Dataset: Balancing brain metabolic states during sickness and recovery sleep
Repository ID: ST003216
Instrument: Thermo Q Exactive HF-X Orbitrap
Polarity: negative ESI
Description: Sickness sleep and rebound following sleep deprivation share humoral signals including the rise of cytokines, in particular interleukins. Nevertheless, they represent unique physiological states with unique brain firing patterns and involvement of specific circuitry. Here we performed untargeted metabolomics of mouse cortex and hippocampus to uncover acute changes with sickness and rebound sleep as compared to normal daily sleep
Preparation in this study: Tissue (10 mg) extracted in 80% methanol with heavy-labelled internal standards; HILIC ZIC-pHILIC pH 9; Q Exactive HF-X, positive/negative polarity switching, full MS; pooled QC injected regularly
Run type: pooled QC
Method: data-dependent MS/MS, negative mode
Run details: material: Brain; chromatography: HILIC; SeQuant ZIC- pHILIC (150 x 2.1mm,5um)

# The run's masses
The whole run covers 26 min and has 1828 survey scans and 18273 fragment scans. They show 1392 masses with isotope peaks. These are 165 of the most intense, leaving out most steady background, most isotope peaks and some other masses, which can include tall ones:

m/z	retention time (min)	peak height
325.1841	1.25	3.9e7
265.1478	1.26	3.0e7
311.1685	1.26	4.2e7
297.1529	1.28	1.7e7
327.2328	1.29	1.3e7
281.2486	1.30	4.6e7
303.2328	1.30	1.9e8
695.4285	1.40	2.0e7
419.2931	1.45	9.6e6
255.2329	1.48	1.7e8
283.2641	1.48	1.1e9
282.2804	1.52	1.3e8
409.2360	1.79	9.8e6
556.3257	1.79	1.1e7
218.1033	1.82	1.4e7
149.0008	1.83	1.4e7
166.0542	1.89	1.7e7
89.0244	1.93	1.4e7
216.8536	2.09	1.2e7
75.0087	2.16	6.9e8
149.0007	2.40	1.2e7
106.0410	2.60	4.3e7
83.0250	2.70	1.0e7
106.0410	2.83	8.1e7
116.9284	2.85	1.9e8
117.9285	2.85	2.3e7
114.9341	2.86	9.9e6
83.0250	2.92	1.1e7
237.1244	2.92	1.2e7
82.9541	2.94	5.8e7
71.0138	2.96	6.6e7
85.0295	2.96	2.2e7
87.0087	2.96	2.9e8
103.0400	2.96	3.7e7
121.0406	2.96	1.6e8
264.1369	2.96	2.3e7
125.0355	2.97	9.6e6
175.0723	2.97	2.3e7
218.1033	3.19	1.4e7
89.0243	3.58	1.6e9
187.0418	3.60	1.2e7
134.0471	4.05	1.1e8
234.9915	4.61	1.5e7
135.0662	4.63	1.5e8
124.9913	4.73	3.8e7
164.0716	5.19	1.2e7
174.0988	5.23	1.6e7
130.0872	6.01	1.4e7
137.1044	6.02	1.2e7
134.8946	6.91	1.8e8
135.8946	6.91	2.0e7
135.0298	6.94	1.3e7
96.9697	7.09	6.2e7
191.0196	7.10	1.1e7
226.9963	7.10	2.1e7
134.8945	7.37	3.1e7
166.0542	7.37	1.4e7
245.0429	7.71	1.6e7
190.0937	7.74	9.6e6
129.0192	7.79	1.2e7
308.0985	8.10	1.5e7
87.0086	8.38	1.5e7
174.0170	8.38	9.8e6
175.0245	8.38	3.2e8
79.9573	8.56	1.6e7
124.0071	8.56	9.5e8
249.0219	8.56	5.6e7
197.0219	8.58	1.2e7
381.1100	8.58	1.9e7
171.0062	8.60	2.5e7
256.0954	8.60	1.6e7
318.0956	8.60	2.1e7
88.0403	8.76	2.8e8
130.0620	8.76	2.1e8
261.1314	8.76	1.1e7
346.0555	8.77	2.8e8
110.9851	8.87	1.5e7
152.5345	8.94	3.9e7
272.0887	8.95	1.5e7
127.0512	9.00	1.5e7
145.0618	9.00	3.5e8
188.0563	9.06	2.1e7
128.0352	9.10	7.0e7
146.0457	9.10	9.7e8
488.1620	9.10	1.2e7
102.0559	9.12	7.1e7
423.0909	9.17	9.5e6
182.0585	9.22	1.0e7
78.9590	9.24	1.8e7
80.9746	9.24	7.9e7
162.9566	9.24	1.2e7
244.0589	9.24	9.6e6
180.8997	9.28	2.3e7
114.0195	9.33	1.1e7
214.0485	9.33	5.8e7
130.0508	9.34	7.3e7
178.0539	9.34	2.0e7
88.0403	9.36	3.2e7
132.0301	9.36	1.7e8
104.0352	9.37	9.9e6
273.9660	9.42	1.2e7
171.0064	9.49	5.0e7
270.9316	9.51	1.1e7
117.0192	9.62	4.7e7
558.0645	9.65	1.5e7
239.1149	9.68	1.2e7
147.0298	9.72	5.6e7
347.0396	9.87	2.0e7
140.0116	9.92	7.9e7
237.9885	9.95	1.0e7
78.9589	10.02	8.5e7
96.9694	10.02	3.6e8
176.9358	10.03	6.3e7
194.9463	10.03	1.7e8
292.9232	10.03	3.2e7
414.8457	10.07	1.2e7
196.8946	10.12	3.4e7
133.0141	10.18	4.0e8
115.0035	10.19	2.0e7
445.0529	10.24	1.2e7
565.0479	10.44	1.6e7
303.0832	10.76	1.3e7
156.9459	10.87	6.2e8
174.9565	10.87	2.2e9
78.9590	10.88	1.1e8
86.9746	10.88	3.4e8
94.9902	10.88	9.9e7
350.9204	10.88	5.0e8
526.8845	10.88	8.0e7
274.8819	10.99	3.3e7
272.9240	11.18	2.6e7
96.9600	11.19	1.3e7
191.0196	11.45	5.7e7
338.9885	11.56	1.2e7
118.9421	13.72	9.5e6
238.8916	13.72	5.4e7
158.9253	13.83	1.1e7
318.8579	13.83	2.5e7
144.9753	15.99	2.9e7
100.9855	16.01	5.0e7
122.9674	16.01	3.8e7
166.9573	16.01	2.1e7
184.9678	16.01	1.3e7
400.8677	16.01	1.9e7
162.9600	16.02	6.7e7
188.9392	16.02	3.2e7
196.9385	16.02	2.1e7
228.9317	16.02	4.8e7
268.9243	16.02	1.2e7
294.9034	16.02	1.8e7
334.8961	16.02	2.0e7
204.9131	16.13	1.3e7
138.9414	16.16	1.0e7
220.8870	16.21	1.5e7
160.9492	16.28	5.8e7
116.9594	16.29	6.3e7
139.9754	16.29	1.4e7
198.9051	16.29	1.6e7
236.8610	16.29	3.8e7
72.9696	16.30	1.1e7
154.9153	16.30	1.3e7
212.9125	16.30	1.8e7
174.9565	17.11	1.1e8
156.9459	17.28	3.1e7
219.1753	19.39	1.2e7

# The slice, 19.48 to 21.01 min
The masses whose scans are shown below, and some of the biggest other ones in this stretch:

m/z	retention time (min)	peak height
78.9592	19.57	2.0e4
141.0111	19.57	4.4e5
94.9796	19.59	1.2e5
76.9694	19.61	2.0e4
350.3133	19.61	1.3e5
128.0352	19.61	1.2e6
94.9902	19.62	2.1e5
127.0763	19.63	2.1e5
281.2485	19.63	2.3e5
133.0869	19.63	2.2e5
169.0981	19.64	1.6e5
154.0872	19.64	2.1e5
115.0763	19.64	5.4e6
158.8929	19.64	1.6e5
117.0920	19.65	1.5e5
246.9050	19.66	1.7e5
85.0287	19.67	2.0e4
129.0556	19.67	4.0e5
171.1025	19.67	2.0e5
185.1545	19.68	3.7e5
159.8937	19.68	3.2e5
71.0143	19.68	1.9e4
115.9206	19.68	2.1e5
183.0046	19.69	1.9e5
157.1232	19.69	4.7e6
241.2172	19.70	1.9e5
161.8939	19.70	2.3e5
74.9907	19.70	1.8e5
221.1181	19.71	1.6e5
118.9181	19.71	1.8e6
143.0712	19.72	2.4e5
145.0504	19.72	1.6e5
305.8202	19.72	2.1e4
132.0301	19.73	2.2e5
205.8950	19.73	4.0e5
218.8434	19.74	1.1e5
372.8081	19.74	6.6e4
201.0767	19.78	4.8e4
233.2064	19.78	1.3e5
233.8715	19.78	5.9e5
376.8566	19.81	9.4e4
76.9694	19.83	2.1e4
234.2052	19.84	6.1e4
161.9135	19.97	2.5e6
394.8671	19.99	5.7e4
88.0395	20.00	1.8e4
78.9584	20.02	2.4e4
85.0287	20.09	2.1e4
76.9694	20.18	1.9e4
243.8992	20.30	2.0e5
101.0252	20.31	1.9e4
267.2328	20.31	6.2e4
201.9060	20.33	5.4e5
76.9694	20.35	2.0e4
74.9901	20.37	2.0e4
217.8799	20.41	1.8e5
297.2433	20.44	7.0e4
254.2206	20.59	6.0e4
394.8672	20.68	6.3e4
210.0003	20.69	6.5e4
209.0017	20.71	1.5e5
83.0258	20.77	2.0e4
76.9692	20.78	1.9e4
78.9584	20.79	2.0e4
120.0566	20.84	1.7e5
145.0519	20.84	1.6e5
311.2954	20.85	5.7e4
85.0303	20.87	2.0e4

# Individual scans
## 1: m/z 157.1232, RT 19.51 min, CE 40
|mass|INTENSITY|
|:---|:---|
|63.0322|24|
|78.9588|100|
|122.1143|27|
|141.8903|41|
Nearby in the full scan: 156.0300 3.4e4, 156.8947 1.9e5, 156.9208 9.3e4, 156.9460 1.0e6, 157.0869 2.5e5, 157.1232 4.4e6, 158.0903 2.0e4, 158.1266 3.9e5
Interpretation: The ion is C9H17O2-. Some main peaks are unassigned, so the spectrum may be mixed.

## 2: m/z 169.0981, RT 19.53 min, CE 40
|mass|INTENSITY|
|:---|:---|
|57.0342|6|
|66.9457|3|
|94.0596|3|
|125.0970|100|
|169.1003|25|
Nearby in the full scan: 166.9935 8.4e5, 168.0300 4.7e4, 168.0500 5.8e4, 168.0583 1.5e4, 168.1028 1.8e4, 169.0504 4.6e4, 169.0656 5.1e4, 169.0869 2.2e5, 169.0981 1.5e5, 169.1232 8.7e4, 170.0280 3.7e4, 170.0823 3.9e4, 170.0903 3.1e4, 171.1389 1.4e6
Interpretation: The ion is C8H13N2O2-. The spectrum may be mixed.

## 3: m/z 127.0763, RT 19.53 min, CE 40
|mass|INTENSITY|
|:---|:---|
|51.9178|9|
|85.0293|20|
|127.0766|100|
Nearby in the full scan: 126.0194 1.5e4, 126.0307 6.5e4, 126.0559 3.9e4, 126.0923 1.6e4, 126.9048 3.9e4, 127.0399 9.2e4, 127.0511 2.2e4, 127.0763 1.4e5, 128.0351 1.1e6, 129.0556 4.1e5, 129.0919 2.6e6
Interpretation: The ion is C7H11O2-. May be an in-source fragment.
Peaks:
127.0766: precursor
85.0293: C4H5O2- (loss of C3H6)

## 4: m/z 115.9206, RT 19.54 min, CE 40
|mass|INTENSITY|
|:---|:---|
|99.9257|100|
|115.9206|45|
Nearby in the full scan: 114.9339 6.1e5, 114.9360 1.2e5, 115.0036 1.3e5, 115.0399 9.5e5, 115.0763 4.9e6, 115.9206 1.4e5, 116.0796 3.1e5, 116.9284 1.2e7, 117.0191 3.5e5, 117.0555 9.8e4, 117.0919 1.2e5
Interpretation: Reads as inorganic or metal-containing ion. The spectrum may be mixed.

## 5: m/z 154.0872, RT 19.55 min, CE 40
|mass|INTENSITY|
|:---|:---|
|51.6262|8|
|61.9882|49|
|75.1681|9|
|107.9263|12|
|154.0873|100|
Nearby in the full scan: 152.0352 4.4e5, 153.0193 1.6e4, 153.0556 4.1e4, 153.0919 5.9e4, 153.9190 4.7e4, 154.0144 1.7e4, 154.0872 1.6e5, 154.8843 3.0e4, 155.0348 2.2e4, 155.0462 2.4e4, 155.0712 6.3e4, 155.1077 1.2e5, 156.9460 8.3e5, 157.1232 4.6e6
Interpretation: The ion is C8H12NO2-. A better scan would help confirm this.

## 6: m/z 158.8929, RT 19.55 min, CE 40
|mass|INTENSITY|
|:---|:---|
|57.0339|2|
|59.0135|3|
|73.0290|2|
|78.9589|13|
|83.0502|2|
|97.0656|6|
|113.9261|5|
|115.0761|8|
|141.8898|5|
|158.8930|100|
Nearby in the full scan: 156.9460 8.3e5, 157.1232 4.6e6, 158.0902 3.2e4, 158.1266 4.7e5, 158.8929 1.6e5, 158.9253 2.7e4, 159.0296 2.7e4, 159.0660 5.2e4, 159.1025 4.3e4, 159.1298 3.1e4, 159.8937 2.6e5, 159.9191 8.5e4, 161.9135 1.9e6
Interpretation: No confident formula. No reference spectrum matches. The spectrum may be mixed.

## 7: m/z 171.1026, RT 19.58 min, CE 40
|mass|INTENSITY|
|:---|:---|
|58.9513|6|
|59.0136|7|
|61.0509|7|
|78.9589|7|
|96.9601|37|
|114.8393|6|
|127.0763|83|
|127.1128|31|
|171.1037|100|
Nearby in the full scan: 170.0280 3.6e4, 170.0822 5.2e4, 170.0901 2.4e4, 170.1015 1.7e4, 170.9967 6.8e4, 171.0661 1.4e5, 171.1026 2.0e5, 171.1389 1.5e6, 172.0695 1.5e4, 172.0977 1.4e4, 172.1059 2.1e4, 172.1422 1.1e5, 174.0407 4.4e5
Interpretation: The ion is C9H15O3-.
Peaks:
171.1037: precursor
127.1128: C8H15O- (loss of CO2)
127.0763: C7H11O2- (loss of C2H4O)
59.0136: C2H3O2-

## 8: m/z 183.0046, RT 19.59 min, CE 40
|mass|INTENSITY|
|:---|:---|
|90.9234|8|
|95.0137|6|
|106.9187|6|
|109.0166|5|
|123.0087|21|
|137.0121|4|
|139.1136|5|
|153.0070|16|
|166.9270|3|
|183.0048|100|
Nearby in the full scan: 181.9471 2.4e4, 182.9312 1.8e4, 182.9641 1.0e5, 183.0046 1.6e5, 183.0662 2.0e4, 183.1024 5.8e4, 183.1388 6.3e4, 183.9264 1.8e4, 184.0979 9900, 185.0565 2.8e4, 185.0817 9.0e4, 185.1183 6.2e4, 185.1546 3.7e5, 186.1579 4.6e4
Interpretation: Likely formula C6H4N2O5 ([M-H]-, ion C6H3N2O5-). The spectrum may be mixed.

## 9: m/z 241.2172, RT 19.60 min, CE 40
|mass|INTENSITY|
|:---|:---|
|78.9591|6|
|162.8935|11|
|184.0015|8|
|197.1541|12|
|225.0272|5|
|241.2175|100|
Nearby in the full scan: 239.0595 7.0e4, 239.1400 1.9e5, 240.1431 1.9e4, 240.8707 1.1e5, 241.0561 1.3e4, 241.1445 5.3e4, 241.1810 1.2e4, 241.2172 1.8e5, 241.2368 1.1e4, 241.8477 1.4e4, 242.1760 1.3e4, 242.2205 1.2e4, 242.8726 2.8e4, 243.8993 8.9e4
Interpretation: Likely formula C15H30O2 ([M-H]-, ion C15H29O2-). The spectrum may be mixed.

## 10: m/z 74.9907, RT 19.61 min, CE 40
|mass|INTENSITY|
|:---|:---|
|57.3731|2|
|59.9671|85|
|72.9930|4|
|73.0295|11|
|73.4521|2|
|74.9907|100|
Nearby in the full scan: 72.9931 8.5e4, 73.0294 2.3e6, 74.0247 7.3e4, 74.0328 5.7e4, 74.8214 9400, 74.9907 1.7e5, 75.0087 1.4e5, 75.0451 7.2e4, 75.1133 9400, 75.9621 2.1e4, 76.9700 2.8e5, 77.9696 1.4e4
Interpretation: Likely formula C2H4OS ([M-H]-, ion C2H3OS-). The spectrum may be mixed.
Candidates for C2H4OS [M-H]-, with the chance of each:
Thioacetic acid, CC(=O)S, p=0.55
not listed, p=0.45

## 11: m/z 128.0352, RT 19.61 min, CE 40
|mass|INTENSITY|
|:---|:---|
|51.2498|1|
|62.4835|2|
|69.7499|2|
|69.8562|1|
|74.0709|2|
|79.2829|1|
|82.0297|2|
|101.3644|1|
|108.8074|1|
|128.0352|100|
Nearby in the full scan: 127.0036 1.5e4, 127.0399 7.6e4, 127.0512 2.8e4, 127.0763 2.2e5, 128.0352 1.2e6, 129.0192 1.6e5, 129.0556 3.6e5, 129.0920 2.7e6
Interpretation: The ion is C5H6NO3-. A better scan would help confirm this.

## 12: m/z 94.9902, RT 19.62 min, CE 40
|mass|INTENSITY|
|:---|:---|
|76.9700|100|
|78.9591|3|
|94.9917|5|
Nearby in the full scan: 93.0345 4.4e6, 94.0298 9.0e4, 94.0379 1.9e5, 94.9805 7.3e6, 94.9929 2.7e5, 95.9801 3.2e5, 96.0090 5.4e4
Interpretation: Tentative composition CH4O3P-. Some main peaks are unassigned, so the spectrum may be mixed. The spectrum may be mixed.

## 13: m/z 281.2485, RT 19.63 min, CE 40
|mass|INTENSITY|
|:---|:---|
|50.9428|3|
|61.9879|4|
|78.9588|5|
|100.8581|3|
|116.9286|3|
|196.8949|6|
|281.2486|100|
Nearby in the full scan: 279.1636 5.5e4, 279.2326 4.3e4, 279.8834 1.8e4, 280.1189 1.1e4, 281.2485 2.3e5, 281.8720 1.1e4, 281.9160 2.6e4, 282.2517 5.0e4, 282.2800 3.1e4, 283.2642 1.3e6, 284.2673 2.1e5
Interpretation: Tentative composition C18H33O2-.

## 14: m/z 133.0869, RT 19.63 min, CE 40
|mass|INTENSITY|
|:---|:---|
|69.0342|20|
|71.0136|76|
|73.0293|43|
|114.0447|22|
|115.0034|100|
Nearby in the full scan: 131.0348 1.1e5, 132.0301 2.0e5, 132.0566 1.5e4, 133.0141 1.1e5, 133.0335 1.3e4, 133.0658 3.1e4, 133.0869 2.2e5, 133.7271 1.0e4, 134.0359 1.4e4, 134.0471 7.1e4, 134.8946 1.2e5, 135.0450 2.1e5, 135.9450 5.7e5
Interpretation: The ion is C6H13O3-.
Peaks:
73.0293: C3H5O2- (loss of C3H8O)
71.0136: C3H3O2-
69.0342: C4H5O-

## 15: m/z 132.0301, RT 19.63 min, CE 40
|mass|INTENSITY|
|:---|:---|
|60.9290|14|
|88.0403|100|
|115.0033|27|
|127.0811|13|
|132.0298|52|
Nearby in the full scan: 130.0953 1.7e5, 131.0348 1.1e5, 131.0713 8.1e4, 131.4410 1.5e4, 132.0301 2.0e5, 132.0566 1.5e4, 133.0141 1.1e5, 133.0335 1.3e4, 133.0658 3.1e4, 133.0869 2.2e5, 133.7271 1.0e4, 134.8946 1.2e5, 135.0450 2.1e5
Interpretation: The ion is C4H6NO4-. Likely class: Carboxylic acids and derivatives.
Peaks:
132.0298: precursor
115.0033: C4H3O4- (loss of NH3)
88.0403: C3H6NO2- (loss of CO2)

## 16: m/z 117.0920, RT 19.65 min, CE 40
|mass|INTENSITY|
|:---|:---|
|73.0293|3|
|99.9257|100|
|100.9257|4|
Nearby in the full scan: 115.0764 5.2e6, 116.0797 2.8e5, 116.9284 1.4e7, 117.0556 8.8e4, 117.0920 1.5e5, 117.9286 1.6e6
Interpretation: Tentative composition C6H13O2-. The spectrum may be mixed.

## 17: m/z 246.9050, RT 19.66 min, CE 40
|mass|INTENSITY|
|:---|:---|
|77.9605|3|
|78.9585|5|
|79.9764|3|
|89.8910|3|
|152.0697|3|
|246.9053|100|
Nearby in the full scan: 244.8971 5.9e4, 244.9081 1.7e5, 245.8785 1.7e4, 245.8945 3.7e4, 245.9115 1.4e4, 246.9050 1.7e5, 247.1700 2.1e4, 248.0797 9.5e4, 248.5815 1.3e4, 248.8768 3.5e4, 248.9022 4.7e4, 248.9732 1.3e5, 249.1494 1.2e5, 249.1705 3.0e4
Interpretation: Reads as inorganic or metal-containing ion.

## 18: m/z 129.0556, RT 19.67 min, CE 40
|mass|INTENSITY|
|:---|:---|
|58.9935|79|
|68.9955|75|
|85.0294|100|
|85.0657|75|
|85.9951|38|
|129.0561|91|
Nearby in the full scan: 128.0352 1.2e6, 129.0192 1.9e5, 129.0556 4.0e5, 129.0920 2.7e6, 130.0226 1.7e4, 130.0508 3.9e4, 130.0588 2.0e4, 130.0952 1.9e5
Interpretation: The ion is C6H9O3-. The spectrum may be mixed.

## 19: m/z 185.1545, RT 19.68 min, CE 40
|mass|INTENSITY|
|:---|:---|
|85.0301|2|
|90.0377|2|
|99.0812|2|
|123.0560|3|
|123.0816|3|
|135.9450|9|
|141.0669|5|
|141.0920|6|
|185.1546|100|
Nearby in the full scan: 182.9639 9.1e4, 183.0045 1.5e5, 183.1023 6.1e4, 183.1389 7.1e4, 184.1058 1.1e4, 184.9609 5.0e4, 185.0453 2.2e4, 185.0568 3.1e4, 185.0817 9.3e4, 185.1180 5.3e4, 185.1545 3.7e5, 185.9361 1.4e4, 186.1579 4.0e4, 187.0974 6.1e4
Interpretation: Likely formula C11H22O2 ([M-H]-, ion C11H21O2-).

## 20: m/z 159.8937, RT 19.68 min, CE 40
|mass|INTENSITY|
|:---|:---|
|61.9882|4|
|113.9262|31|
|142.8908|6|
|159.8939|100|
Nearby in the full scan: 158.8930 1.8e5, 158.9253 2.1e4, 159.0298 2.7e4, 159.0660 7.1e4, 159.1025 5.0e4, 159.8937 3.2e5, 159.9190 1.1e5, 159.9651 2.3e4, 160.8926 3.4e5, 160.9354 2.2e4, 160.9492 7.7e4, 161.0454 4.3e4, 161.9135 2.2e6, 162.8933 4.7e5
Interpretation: Reads as inorganic or metal-containing ion.

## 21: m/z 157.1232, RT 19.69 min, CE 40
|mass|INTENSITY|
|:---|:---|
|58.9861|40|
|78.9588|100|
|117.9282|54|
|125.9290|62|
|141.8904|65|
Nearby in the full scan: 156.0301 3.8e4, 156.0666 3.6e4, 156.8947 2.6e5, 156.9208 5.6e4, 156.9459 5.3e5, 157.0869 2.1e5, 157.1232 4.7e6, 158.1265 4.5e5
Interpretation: Tentative composition C9H17O2-. Some main peaks are unassigned, so the spectrum may be mixed.

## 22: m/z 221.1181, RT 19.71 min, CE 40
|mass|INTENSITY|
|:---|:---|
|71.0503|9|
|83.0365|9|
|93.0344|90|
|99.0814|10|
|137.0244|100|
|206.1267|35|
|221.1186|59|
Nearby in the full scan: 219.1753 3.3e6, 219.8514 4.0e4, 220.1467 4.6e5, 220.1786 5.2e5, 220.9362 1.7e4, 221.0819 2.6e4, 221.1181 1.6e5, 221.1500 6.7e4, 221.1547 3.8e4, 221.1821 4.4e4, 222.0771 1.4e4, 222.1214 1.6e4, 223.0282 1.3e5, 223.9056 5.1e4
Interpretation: Tentatively Hexyl salicylate, CCCCCCOC(=O)c1ccccc1O or a related isomer (C13H18O3, [M-H]-). Likely class: Benzene and substituted derivatives. The spectrum may be mixed.
Candidates for C13H18O3 [M-H]-, with the chance of each:
Hexyl salicylate, CCCCCCOC(=O)c1ccccc1O, p=0.41
not listed, p=0.59
Peaks:
221.1186: precursor
137.0244: C7H5O3- (loss of C6H12)
99.0814: C6H11O-
93.0344: C6H5O-
71.0503: C4H7O-

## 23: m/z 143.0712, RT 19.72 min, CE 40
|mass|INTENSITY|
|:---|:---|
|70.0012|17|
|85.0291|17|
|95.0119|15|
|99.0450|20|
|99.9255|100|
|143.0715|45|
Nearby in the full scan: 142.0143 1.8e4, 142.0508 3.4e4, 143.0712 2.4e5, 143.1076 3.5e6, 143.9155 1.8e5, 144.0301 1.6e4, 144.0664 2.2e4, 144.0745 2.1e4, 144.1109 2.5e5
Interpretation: The ion is C7H11O3-. The spectrum may be mixed.

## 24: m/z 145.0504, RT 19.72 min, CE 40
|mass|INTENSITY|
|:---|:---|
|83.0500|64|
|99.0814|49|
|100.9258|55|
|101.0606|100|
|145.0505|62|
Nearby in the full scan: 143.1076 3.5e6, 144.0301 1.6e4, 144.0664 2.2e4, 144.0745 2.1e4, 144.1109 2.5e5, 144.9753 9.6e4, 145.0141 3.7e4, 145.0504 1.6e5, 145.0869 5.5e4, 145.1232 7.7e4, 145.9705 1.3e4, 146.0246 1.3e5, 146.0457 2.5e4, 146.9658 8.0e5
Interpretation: The ion is C6H9O4-. Likely class: Fatty Acyls.
Peaks:
145.0505: precursor
101.0606: C5H9O2- (loss of CO2)
83.0500: C5H7O- (loss of CH2O3)

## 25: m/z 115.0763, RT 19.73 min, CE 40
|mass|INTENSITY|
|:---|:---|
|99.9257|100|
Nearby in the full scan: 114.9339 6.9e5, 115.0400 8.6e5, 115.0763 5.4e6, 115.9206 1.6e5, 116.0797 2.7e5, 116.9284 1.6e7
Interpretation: Tentative composition C6H11O2-. Some main peaks are unassigned, so the spectrum may be mixed.

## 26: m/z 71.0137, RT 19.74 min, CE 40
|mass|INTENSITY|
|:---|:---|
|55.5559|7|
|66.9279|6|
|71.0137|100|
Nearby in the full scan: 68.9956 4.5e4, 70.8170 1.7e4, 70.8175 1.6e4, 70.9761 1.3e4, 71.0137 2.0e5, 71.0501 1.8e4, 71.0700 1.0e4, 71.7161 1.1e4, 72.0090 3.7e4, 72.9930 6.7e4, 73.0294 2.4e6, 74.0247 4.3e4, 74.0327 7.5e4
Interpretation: The ion is C3H3O2-. May be an in-source fragment.

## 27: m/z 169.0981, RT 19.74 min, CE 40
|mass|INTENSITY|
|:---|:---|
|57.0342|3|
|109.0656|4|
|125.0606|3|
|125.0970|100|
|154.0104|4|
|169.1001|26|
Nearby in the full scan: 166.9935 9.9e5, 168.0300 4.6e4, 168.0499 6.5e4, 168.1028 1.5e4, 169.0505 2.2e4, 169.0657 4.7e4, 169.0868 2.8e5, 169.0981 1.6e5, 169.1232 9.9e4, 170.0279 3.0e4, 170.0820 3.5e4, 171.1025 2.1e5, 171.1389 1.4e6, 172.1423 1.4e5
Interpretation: The ion is C8H13N2O2-. The spectrum may be mixed.

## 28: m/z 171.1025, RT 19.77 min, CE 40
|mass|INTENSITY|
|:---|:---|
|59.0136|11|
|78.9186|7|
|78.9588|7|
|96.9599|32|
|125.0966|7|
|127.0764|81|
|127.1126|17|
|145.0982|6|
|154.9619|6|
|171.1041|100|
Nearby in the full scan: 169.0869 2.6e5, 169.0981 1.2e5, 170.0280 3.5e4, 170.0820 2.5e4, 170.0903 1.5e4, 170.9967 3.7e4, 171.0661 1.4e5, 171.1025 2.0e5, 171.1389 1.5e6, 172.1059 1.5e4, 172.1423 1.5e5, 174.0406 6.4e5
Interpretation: The ion is C9H15O3-.
Peaks:
171.1041: precursor
127.1126: C8H15O- (loss of CO2)
127.0764: C7H11O2- (loss of C2H4O)
125.0966: C8H13O- (loss of CH2O2)
59.0136: C2H3O2-

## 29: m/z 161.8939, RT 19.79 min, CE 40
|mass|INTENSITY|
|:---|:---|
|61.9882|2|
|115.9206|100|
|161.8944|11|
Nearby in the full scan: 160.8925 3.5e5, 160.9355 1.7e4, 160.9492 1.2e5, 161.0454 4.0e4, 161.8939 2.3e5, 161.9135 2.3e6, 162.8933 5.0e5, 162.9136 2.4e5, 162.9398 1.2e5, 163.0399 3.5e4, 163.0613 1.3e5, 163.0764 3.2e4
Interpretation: Reads as inorganic or metal-containing ion. The spectrum may be mixed.

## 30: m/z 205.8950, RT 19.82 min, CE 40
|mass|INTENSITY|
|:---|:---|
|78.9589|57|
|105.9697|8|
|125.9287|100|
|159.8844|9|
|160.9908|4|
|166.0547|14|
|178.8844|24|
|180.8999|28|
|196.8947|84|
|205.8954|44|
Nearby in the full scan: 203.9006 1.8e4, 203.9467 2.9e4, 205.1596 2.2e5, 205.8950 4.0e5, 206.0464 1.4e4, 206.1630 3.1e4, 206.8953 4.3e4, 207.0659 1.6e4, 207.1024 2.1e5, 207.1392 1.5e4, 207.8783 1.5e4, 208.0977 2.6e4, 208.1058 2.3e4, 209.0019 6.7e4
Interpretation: Reads as inorganic or metal-containing ion.

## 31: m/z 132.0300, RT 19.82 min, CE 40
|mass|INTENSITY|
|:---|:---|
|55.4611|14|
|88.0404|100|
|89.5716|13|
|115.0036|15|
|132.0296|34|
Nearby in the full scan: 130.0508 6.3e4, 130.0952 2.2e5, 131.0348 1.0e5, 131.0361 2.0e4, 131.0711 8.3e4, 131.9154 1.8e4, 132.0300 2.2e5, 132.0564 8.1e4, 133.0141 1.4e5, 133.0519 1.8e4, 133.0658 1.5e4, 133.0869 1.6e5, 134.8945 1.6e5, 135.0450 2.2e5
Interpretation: The ion is C4H6NO4-. Likely class: Carboxylic acids and derivatives.
Peaks:
132.0296: precursor
115.0036: C4H3O4- (loss of NH3)
88.0404: C3H6NO2- (loss of CO2)

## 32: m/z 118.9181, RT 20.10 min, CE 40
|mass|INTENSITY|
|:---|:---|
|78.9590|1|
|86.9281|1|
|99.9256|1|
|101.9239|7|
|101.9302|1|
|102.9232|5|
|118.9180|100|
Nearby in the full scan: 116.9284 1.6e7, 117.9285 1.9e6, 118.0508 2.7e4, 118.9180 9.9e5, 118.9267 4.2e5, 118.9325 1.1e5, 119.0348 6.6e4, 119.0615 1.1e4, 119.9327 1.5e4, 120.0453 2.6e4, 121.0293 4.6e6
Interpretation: Reads as inorganic or metal-containing ion. A better scan would help confirm this.

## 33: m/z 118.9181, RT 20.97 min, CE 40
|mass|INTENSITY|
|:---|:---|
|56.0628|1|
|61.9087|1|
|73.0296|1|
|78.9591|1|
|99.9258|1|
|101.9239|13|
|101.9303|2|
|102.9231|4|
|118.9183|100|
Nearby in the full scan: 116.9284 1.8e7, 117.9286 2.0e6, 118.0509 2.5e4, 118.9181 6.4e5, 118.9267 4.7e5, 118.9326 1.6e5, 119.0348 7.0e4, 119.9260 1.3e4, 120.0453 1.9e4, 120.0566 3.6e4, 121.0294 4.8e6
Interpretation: Reads as inorganic or metal-containing ion. The spectrum may be mixed.

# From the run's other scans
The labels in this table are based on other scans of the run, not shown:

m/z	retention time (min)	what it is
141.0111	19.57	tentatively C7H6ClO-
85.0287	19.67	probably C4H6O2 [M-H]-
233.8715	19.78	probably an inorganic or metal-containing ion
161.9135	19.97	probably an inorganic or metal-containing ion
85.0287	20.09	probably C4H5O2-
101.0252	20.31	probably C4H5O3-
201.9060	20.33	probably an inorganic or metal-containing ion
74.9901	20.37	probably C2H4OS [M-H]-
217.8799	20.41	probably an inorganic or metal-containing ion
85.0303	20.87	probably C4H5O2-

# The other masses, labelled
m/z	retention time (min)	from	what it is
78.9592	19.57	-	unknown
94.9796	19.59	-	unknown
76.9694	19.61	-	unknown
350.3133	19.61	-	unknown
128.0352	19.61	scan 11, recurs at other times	probably C5H6NO3- (perhaps background, or a peak's tail)
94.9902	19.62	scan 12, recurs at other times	tentatively CH4O3P- (the spectrum may be mixed) (perhaps background, or a peak's tail)
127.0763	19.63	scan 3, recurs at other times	probably C7H11O2- (perhaps background, or a peak's tail)
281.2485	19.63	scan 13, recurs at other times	tentatively C18H33O2- (perhaps background, or a peak's tail)
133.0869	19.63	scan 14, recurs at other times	C6H13O3- (perhaps background, or a peak's tail)
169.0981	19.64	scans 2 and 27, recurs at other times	probably C8H13N2O2- (the spectrum may be mixed) (perhaps background, or a peak's tail)
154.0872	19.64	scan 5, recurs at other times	probably C8H12NO2- (perhaps background, or a peak's tail)
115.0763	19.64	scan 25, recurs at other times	tentatively C6H11O2- (the spectrum may be mixed) (perhaps background, or a peak's tail)
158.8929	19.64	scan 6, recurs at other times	unknown (perhaps background, or a peak's tail)
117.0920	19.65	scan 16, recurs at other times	tentatively C6H13O2- (the spectrum may be mixed) (perhaps background, or a peak's tail)
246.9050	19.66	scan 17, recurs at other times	probably an inorganic or metal-containing ion (perhaps background, or a peak's tail)
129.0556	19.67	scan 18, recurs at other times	probably C6H9O3- (the spectrum may be mixed) (perhaps background, or a peak's tail)
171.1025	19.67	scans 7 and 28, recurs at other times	C9H15O3- (perhaps background, or a peak's tail)
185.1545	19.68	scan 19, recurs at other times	probably C11H22O2 [M-H]- (perhaps background, or a peak's tail)
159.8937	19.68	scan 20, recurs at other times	probably an inorganic or metal-containing ion (perhaps background, or a peak's tail)
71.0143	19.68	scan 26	probably C3H3O2-
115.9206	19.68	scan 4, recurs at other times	probably an inorganic or metal-containing ion (perhaps background, or a peak's tail)
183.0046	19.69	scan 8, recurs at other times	probably C6H4N2O5 [M-H]- (the spectrum may be mixed) (perhaps background, or a peak's tail)
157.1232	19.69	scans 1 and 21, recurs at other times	probably C9H17O2- (the spectrum may be mixed) (perhaps background, or a peak's tail)
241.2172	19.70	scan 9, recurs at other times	probably C15H30O2 [M-H]- (the spectrum may be mixed) (perhaps background, or a peak's tail)
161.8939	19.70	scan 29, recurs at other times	probably an inorganic or metal-containing ion (perhaps background, or a peak's tail)
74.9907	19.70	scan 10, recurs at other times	probably C2H4OS [M-H]- (the spectrum may be mixed) (perhaps background, or a peak's tail)
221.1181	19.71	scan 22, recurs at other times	tentatively Hexyl salicylate or an isomer, C13H18O3 [M-H]- (the spectrum may be mixed) (perhaps background, or a peak's tail)
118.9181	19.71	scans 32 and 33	probably an inorganic or metal-containing ion
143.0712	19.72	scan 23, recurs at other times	probably C7H11O3- (the spectrum may be mixed) (perhaps background, or a peak's tail)
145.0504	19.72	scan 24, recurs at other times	C6H9O4- (perhaps background, or a peak's tail)
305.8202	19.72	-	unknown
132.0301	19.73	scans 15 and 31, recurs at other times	C4H6NO4- (perhaps background, or a peak's tail)
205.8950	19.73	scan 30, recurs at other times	probably an inorganic or metal-containing ion (perhaps background, or a peak's tail)
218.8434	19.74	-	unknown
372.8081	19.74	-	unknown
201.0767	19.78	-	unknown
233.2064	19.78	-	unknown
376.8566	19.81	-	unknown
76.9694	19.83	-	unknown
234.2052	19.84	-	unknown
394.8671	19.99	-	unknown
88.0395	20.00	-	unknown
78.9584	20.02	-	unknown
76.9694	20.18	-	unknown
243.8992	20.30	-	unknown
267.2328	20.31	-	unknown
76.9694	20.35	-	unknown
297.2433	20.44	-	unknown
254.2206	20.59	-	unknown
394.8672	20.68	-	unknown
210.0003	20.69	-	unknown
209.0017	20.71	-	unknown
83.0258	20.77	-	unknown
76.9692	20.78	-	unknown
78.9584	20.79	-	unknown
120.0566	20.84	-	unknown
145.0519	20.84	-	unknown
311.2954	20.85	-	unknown